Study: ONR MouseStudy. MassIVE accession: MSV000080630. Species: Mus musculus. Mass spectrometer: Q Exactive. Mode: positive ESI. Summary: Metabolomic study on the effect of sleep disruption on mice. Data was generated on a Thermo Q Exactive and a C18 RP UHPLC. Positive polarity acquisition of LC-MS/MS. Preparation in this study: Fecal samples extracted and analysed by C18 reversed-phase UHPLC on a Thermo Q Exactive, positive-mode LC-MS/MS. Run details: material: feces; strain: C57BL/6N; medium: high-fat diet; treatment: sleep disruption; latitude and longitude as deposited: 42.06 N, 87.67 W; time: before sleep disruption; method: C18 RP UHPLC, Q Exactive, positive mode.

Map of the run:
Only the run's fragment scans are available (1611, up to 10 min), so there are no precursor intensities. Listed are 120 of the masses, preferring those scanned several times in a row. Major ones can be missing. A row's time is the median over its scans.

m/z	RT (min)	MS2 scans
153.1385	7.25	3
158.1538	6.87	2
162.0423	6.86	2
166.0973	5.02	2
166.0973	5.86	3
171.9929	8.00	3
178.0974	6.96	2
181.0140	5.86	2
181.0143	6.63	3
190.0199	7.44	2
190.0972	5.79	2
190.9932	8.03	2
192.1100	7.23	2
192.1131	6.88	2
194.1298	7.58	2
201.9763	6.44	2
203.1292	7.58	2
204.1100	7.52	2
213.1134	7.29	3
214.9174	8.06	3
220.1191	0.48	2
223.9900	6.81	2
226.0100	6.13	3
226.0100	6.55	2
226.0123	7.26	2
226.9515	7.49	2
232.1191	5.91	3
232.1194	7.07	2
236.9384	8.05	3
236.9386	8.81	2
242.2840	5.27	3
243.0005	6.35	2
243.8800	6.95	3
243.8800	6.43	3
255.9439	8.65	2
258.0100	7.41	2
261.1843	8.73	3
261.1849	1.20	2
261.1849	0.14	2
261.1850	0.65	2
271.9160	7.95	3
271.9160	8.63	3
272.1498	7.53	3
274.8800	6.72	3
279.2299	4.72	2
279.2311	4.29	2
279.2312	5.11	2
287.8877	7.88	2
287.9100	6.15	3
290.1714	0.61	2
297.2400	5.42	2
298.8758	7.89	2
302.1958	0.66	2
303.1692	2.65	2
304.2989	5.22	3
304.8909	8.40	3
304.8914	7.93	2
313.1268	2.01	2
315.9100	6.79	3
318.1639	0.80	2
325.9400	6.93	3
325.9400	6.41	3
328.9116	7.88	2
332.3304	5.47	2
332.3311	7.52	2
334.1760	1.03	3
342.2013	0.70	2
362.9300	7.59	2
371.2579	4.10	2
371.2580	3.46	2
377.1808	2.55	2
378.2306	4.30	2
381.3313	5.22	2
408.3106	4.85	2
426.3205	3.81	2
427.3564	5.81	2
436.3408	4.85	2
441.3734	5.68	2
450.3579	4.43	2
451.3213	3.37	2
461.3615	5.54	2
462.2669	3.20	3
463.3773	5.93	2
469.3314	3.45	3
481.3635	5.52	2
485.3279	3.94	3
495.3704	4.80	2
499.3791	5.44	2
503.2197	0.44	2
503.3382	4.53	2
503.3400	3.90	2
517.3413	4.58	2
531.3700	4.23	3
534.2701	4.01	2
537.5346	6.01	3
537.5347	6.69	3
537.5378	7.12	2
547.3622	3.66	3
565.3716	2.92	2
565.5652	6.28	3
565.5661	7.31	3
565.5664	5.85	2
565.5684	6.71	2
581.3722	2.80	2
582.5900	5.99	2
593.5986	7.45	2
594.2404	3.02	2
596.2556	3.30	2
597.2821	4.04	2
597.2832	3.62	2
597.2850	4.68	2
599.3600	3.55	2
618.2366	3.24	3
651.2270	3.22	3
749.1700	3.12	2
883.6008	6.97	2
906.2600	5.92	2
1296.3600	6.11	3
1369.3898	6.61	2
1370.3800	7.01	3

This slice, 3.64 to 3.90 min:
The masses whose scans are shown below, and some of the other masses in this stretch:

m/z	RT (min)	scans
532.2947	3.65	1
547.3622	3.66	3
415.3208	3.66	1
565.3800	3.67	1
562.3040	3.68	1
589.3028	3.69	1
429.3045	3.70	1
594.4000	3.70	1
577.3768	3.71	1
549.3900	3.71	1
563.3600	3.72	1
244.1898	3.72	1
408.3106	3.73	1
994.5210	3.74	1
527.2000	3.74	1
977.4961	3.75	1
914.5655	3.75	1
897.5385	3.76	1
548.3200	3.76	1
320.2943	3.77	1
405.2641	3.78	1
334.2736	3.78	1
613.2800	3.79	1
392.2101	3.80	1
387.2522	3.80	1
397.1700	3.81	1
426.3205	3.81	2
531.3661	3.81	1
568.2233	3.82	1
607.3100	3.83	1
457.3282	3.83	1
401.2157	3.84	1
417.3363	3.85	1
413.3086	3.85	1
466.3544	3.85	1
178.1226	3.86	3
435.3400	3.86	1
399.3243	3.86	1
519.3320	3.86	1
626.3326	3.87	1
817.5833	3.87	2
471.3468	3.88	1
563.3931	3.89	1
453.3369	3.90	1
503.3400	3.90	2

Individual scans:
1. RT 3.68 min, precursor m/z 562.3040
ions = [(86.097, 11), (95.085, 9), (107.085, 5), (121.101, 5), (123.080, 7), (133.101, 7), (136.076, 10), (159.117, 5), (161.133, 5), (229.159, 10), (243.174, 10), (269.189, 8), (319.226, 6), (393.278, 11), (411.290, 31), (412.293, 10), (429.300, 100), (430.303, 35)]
Ion C27H48NO9S+, likely [M+NH4]+ of C27H44O9S; structure open. Likely class: Steroids and steroid derivatives.
Annotated peaks:
  429.300 C24H45O4S+
  411.290 C24H43O3S+
  319.226 C20H31O3+
  269.189 C19H25O+
  243.174 C17H23O+
  229.159 C16H21O+
  161.133 C12H17+
  159.117 C12H15+
  133.101 C10H13+
  123.080 C8H11O+
  121.101 C9H13+
  107.085 C8H11+
  95.085 C7H11+

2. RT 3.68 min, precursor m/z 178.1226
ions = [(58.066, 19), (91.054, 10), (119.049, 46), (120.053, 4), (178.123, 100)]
Composition C11H16NO+; not identified further. Likely class: Benzene and substituted derivatives.
Candidates for C11H16NO [M]+, with the chance of each:
  (3-formylphenyl)methyl-trimethylazanium, C[N+](C)(C)Cc1cccc(C=O)c1: 34%
  (2-formylphenyl)methyl-trimethylazanium, C[N+](C)(C)Cc1ccccc1C=O: 27%
  trimethyl(phenacyl)azanium, C[N+](C)(C)CC(=O)c1ccccc1: 16%
  (4-formylphenyl)methyl-trimethylazanium, C[N+](C)(C)Cc1ccc(C=O)cc1: 4%
  none of these: 19%
Annotated peaks:
  178.123 C11H16NO+ (precursor)
  119.049 C8H7O+ (loss of C3H9N)
  91.054 C7H7+ (loss of C4H9NO)
  58.066 C3H8N+

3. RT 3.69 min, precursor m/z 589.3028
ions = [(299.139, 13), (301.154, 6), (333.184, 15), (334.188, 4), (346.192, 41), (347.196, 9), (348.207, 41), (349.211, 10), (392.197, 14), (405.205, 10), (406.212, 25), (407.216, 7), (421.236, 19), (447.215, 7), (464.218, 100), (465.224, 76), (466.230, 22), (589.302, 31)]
Ion C33H41N4O6+, likely [M+H]+ of C33H40N4O6; structure open. Likely class: Tetrapyrroles and derivatives.
Candidates for C33H40N4O6 [M+H]+, with the chance of each:
  CC=C1C(=CC2=NC(=Cc3[nH]c(CC4NC(=O)C(CC)=C4C)c(C)c3CCC(=O)O)C(CCC(=O)O)=C2C)NC(=O)C1C (in silico): 10%
  none of these: 90%
Annotated peaks:
  589.302 C33H41N4O6+ (precursor)
  465.224 C28H33O6+
  447.215 C28H31O5+
  406.212 C24H28N3O3+
  392.197 C23H26N3O3+
  348.207 C22H26N3O+
  346.192 C22H24N3O+
  301.154 C17H21N2O3+
  299.139 C17H19N2O3+

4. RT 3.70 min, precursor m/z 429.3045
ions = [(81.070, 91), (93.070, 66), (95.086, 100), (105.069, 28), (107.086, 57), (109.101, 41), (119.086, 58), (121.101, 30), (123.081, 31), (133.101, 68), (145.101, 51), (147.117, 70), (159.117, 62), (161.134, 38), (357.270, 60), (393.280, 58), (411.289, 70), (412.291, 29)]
Ion formula probably C21H41N4O5+. This spectrum alone may not be enough to confirm it.
Annotated peaks:
  161.134 C12H17+
  159.117 C12H15+
  147.117 C11H15+
  145.101 C11H13+
  133.101 C10H13+
  123.081 C8H11O+
  121.101 C9H13+
  119.086 C9H11+
  109.101 C8H13+
  107.086 C8H11+
  105.069 C8H9+
  95.086 C7H11+
  93.070 C7H9+
  81.070 C6H9+

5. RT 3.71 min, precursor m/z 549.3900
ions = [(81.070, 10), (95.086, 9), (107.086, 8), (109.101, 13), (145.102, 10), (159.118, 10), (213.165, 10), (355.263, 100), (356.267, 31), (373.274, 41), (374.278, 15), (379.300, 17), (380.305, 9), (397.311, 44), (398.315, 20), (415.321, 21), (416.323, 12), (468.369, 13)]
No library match. Formula candidates: C31H53N2O6+, score 0.30. Fragments with one fitting formula: 159.118 C12H15+, 145.102 C11H13+, 109.101 C8H13+, 107.086 C8H11+, 95.086 C7H11+, 81.070 C6H9+.

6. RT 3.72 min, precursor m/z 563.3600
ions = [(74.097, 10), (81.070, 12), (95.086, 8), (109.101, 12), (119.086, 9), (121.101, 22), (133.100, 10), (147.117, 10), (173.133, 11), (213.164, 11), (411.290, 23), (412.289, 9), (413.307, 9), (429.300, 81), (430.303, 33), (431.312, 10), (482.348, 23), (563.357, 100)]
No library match. No formula scored well. Fragments with one fitting formula: 173.133 C13H17+, 147.117 C11H15+, 121.101 C9H13+, 119.086 C9H11+, 109.101 C8H13+, 95.086 C7H11+, 81.070 C6H9+, 74.097 C4H12N+.

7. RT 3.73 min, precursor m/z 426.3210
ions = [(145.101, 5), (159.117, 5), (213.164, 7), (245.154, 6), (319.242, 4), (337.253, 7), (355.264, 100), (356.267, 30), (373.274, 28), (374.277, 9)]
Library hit: cholic acid; C24H40O5; [M+NH4]+; CC(CCC(=O)O)C1CCC2C3C(O)CC4CC(O)CCC4(C)C3CC(O)C12C. (Steroids and steroid derivatives).
Annotated peaks:
  373.274 C24H37O3+ (loss of 2 H2O + NH3)
  355.264 C24H35O2+
  337.253 C24H33O+
  213.164 C16H21+
  159.117 C12H15+
  145.101 C11H13+

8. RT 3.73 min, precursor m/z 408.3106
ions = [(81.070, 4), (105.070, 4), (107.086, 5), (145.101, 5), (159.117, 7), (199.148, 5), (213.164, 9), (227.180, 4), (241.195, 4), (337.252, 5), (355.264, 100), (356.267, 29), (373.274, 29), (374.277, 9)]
Tentatively 7alpha-hydroxy-3-oxo-5beta-cholan-24-oate, CC(CCC(=O)O)C1CCC2C3C(O)CC4CC(=O)CCC4(C)C3CCC12C or a related isomer (C24H38O4, [M+NH4]+). Likely class: Steroids and steroid derivatives.
Annotated peaks:
  373.274 C24H37O3+ (loss of H2O + NH3)
  355.264 C24H35O2+ (loss of 2 H2O + NH3)
  337.252 C24H33O+
  213.164 C16H21+
  199.148 C15H19+
  159.117 C12H15+
  145.101 C11H13+
  107.086 C8H11+
  105.070 C8H9+
  81.070 C6H9+

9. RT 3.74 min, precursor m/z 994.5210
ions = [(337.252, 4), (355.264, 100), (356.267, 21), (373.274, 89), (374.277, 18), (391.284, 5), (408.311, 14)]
Composition C48H84NO16S2+; not identified further. This ion alone may not settle the call.
Annotated peaks:
  391.284 C24H39O4+
  337.252 C24H33O+

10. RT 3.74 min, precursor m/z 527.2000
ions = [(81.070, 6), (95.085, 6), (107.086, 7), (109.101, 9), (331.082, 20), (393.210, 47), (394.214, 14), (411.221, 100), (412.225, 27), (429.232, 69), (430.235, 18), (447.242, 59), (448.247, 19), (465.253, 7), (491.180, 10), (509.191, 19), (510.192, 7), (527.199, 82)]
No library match. Formula candidates: C23H35N4O6S2+, score 0.10. Losses from the precursor: H2O to 509.191, SO3 to 447.242. Fragments with one fitting formula: 109.101 C8H13+, 107.086 C8H11+, 95.085 C7H11+, 81.070 C6H9+.

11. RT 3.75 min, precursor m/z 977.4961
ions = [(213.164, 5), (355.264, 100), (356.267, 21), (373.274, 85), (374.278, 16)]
Composition C48H81O16S2+; not identified further. Likely class: Steroids and steroid derivatives.
Candidates for C24H40O8S [2M+H]+, with the chance of each:
  Cholic acid 3-sulfate, CC(CCC(=O)O)C1CCC2C3C(O)CC4CC(OS(=O)(=O)O)CCC4(C)C3CC(O)C12C: 13%
  none of these: 87%
Annotated peaks:
  213.164 C16H21+

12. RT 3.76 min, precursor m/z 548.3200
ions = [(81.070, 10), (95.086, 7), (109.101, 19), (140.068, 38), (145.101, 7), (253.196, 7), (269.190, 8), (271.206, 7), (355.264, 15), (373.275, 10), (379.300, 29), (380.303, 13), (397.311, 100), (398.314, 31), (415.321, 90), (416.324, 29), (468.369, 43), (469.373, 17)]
Ion formula probably C27H50NO8S+.
Annotated peaks:
  468.369 C27H50NO5+ (loss of SO3)
  415.321 C24H47O3S+
  397.311 C24H45O2S+
  271.206 C19H27O+
  269.190 C19H25O+
  253.196 C19H25+
  145.101 C11H13+
  109.101 C8H13+
  95.086 C7H11+
  81.070 C6H9+

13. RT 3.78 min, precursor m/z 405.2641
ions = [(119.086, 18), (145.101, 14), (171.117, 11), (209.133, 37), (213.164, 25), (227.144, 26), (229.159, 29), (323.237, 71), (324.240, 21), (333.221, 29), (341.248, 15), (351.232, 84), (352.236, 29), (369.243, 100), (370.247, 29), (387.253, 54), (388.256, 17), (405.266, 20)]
Ion C24H37O5+, likely [M+H]+ of C24H36O5; structure open. Likely class: Steroids and steroid derivatives.
Candidates for C24H36O5 [M+H]+, with the chance of each:
  7beta-hydroxy-3,12-dioxo-5beta-cholan-24-oate, CC(CCC(=O)O)C1CCC2C3C(O)CC4CC(=O)CCC4(C)C3CC(=O)C12C: 19%
  3alpha-Hydroxy-1,7-dioxo-5beta-cholan-24-oic Acid, CC(CCC(=O)O)C1CCC2C3C(=O)CC4CC(O)CC(=O)C4(C)C3CCC12C: 5%
  6,7-diketolithocholic acid, CC(CCC(=O)O)C1CCC2C3C(=O)C(=O)C4CC(O)CCC4(C)C3CCC12C: 5%
  2beta,3beta-Dihydroxy-6-oxo-5alpha-chol-7-en-24-oic acid, CC(CCC(=O)O)C1CCC2C3=CC(=O)C4CC(O)C(O)CC4(C)C3CCC21C: 3%
  none of these: 68%
Annotated peaks:
  405.266 C24H37O5+ (precursor)
  387.253 C24H35O4+ (loss of H2O)
  369.243 C24H33O3+ (loss of 2 H2O)
  351.232 C24H31O2+ (loss of 3 H2O)
  341.248 C23H33O2+ (loss of CH2O2 + H2O)
  333.221 C24H29O+
  323.237 C23H31O+
  229.159 C16H21O+
  227.144 C16H19O+
  213.164 C16H21+
  209.133 C16H17+
  171.117 C13H15+
  145.101 C11H13+
  119.086 C9H11+

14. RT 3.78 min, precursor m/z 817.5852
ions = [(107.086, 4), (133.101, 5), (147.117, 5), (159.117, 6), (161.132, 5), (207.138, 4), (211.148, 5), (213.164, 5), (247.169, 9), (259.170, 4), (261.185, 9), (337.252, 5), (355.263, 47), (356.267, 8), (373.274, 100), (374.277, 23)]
Appears at about the same time as scan 7, and together they fit one molecule, C24H40O5, as [M+NH4]+ there and [2M+H]+ here. So this ion is probably C48H81O10+.
Annotated peaks:
  373.274 C24H37O3+
  355.263 C24H35O2+
  337.252 C24H33O+
  261.185 C17H25O2+
  259.170 C17H23O2+
  247.169 C16H23O2+
  213.164 C16H21+
  211.148 C16H19+
  207.138 C13H19O2+
  161.132 C12H17+
  159.117 C12H15+
  147.117 C11H15+
  133.101 C10H13+
  107.086 C8H11+

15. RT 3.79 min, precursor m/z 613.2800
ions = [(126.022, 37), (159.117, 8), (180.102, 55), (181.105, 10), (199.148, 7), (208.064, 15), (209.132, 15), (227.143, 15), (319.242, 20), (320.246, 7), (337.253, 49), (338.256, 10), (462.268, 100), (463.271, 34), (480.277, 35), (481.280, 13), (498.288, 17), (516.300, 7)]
Tentatively 3-Sulfocholyltaurine, CC(CCC(=O)NCCS(=O)(=O)O)C1CCC2C3C(O)CC4CC(OS(=O)(=O)O)CCC4(C)C3CC(O)C12C or a related isomer (C26H45NO10S2, [M+NH4]+). Likely class: Steroids and steroid derivatives.
Candidates for C26H45NO10S2 [M+NH4]+, with the chance of each:
  3-Sulfocholyltaurine, CC(CCC(=O)NCCS(=O)(=O)O)C1CCC2C3C(O)CC4CC(OS(=O)(=O)O)CCC4(C)C3CC(O)C12C: 28%
  CC(CCC(=O)NCCS(=O)(=O)O)C1CCC2C3C(OS(=O)(=O)O)CC4CC(O)CCC4(C)C3CC(O)C12C: 14%
  CC(CCC(=O)NCCS(=O)(=O)O)C1CCC2C3C(O)CC4CC(O)CCC4(C)C3CC(OS(=O)(=O)O)C12C (in silico): 3%
  none of these: 55%
Annotated peaks:
  516.300 C26H46NO7S+ (loss of H3NO3S)
  498.288 C23H48NO6S2+
  227.143 C16H19O+
  208.064 C7H14NO4S+
  199.148 C15H19+
  180.102 C10H14NO2+
  159.117 C12H15+
  126.022 C2H8NO3S+

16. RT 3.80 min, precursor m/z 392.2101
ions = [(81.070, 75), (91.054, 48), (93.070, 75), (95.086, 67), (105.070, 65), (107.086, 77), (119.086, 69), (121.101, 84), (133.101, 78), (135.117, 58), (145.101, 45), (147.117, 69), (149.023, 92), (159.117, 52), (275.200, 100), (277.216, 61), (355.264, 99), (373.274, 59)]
Ion C18H34NO6S+, likely [M+NH4]+ of C18H30O6S; structure open.
Annotated peaks:
  159.117 C12H15+
  149.023 C8H5O3+
  147.117 C11H15+
  145.101 C11H13+
  135.117 C10H15+
  133.101 C10H13+
  121.101 C9H13+
  119.086 C9H11+
  107.086 C8H11+
  105.070 C8H9+
  95.086 C7H11+
  93.070 C7H9+
  91.054 C7H7+
  81.070 C6H9+

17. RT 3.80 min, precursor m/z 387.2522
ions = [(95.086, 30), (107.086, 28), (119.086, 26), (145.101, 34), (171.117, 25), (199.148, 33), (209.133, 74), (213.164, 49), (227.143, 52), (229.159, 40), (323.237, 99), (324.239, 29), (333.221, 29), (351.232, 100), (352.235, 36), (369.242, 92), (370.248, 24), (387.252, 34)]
Comes out with scan 13, and together they fit one molecule, C24H36O5, as [M+H]+ there and [M+H-H2O]+ here. So this ion is probably C24H35O4+.
Annotated peaks:
  387.252 C24H35O4+ (precursor)
  369.242 C24H33O3+ (loss of H2O)
  351.232 C24H31O2+ (loss of 2 H2O)
  333.221 C24H29O+ (loss of 3 H2O)
  323.237 C23H31O+ (loss of CH2O2 + H2O)
  229.159 C16H21O+
  227.143 C16H19O+
  213.164 C16H21+
  209.133 C16H17+
  199.148 C15H19+
  171.117 C13H15+
  145.101 C11H13+
  119.086 C9H11+
  107.086 C8H11+
  95.086 C7H11+

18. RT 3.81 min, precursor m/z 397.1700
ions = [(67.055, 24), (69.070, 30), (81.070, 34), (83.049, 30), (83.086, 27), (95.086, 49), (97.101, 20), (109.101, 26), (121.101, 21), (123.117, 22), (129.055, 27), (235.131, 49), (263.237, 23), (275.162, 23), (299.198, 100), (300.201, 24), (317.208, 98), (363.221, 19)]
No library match. No formula scored well. Fragments with one fitting formula: 123.117 C9H15+, 121.101 C9H13+, 109.101 C8H13+, 97.101 C7H13+, 95.086 C7H11+, 83.086 C6H11+, 81.070 C6H9+, 69.070 C5H9+, 67.055 C5H7+.

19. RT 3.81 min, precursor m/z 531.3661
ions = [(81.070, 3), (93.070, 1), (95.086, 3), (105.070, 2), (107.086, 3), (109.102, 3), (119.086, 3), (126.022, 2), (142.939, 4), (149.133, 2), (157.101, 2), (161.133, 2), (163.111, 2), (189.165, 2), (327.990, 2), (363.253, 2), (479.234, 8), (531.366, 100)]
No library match. No formula scored well. Fragments with one fitting formula: 161.133 C12H17+, 157.101 C12H13+, 149.133 C11H17+, 119.086 C9H11+, 109.102 C8H13+, 107.086 C8H11+, 105.070 C8H9+, 95.086 C7H11+, 93.070 C7H9+, 81.070 C6H9+.

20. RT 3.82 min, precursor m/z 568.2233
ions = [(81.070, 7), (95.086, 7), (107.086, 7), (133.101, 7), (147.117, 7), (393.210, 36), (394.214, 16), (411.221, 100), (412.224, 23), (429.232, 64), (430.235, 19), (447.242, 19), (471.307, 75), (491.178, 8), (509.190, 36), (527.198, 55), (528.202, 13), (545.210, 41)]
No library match. No formula scored well. Fragments with one fitting formula: 147.117 C11H15+, 133.101 C10H13+, 107.086 C8H11+, 95.086 C7H11+, 81.070 C6H9+.

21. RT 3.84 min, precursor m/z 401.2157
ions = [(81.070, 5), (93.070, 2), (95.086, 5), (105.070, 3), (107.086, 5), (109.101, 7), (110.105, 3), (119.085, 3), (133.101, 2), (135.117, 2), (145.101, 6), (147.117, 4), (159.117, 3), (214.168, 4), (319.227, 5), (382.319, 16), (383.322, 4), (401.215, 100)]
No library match. No formula scored well. Fragments with one fitting formula: 159.117 C12H15+, 147.117 C11H15+, 145.101 C11H13+, 135.117 C10H15+, 133.101 C10H13+, 119.085 C9H11+, 109.101 C8H13+, 107.086 C8H11+, 105.070 C8H9+, 95.086 C7H11+, 93.070 C7H9+, 81.070 C6H9+.

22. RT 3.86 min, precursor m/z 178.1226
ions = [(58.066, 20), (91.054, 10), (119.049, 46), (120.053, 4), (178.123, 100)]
Composition C11H16NO+; not identified further. Likely class: Benzene and substituted derivatives.
Candidates for C11H16NO [M]+, with the chance of each:
  (3-formylphenyl)methyl-trimethylazanium, C[N+](C)(C)Cc1cccc(C=O)c1: 34%
  (2-formylphenyl)methyl-trimethylazanium, C[N+](C)(C)Cc1ccccc1C=O: 27%
  trimethyl(phenacyl)azanium, C[N+](C)(C)CC(=O)c1ccccc1: 16%
  (4-formylphenyl)methyl-trimethylazanium, C[N+](C)(C)Cc1ccc(C=O)cc1: 4%
  none of these: 19%
Annotated peaks:
  178.123 C11H16NO+ (precursor)
  119.049 C8H7O+ (loss of C3H9N)
  91.054 C7H7+ (loss of C4H9NO)
  58.066 C3H8N+

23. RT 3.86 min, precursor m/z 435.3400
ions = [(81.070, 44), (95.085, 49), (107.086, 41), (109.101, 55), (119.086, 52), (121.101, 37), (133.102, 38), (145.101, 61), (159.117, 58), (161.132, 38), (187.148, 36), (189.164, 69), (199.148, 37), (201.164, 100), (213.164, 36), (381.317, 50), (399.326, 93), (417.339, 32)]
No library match. No formula scored well. Fragments with one fitting formula: 161.132 C12H17+, 159.117 C12H15+, 145.101 C11H13+, 133.102 C10H13+, 121.101 C9H13+, 119.086 C9H11+, 109.101 C8H13+, 107.086 C8H11+, 95.085 C7H11+, 81.070 C6H9+.

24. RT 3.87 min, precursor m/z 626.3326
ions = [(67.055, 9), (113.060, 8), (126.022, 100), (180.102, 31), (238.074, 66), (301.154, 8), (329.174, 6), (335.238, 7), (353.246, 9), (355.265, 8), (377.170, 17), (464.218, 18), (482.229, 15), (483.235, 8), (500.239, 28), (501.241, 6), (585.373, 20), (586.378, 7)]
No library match. No formula scored well. Fragments with one fitting formula: 67.055 C5H7+.

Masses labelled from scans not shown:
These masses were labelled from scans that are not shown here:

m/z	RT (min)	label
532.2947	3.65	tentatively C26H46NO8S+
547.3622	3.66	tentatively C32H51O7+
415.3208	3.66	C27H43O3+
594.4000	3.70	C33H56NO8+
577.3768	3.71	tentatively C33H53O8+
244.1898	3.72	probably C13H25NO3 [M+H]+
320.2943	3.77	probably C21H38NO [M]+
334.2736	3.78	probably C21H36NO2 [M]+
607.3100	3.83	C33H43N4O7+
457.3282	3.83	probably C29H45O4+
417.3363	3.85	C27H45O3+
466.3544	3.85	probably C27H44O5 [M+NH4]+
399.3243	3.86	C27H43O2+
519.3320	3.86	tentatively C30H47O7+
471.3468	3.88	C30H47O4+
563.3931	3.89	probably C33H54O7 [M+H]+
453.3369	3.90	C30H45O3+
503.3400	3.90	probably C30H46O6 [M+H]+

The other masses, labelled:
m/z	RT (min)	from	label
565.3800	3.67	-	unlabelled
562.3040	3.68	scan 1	probably C27H44O9S [M+NH4]+
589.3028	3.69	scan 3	probably C33H40N4O6 [M+H]+
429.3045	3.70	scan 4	tentatively C21H41N4O5+
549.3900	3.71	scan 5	unlabelled
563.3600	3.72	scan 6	unlabelled
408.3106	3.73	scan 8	tentatively 7alpha-hydroxy-3-oxo-5beta-cholan-24-oate or an isomer, C24H38O4 [M+NH4]+
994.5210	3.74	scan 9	probably C48H84NO16S2+
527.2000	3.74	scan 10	unlabelled
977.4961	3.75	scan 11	C48H81O16S2+
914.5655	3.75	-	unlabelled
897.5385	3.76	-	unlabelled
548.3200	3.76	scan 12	tentatively C27H50NO8S+
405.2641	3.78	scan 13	probably C24H36O5 [M+H]+
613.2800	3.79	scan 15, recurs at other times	tentatively 3-Sulfocholyltaurine or an isomer, C26H45NO10S2 [M+NH4]+ (perhaps background, or a peak's tail)
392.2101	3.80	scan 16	probably C18H30O6S [M+NH4]+
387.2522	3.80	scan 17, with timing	probably [M+H-H2O]+ of the molecule that gives 405.2641 (C24H36O5)
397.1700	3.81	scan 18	unlabelled
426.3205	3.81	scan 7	putatively cholic acid, C24H40O5 [M+NH4]+
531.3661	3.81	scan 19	unlabelled
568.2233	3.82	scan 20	unlabelled
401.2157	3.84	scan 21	unlabelled
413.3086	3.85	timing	probably [M+H-2H2O]+ of the molecule that gives 466.3544 (C27H44O5)
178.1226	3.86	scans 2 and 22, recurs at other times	C11H16NO+ (perhaps background, or a peak's tail)
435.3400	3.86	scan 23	unlabelled
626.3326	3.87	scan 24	unlabelled
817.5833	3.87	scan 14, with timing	probably [2M+H]+ of the molecule that gives 426.3205 (putatively cholic acid)

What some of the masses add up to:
- At 3.78 min, 2 masses probably come from one molecule, C24H36O5: 405.2641 [M+H]+ and 387.2522 [M+H-H2O]+.
- At 3.81 min, 2 masses probably come from one molecule, putatively cholic acid (C24H40O5): 426.3205 [M+NH4]+ and 817.5833 [2M+H]+.
- At 3.85 min, 2 masses probably come from one molecule, C27H44O5: 466.3544 [M+NH4]+ and 413.3086 [M+H-2H2O]+.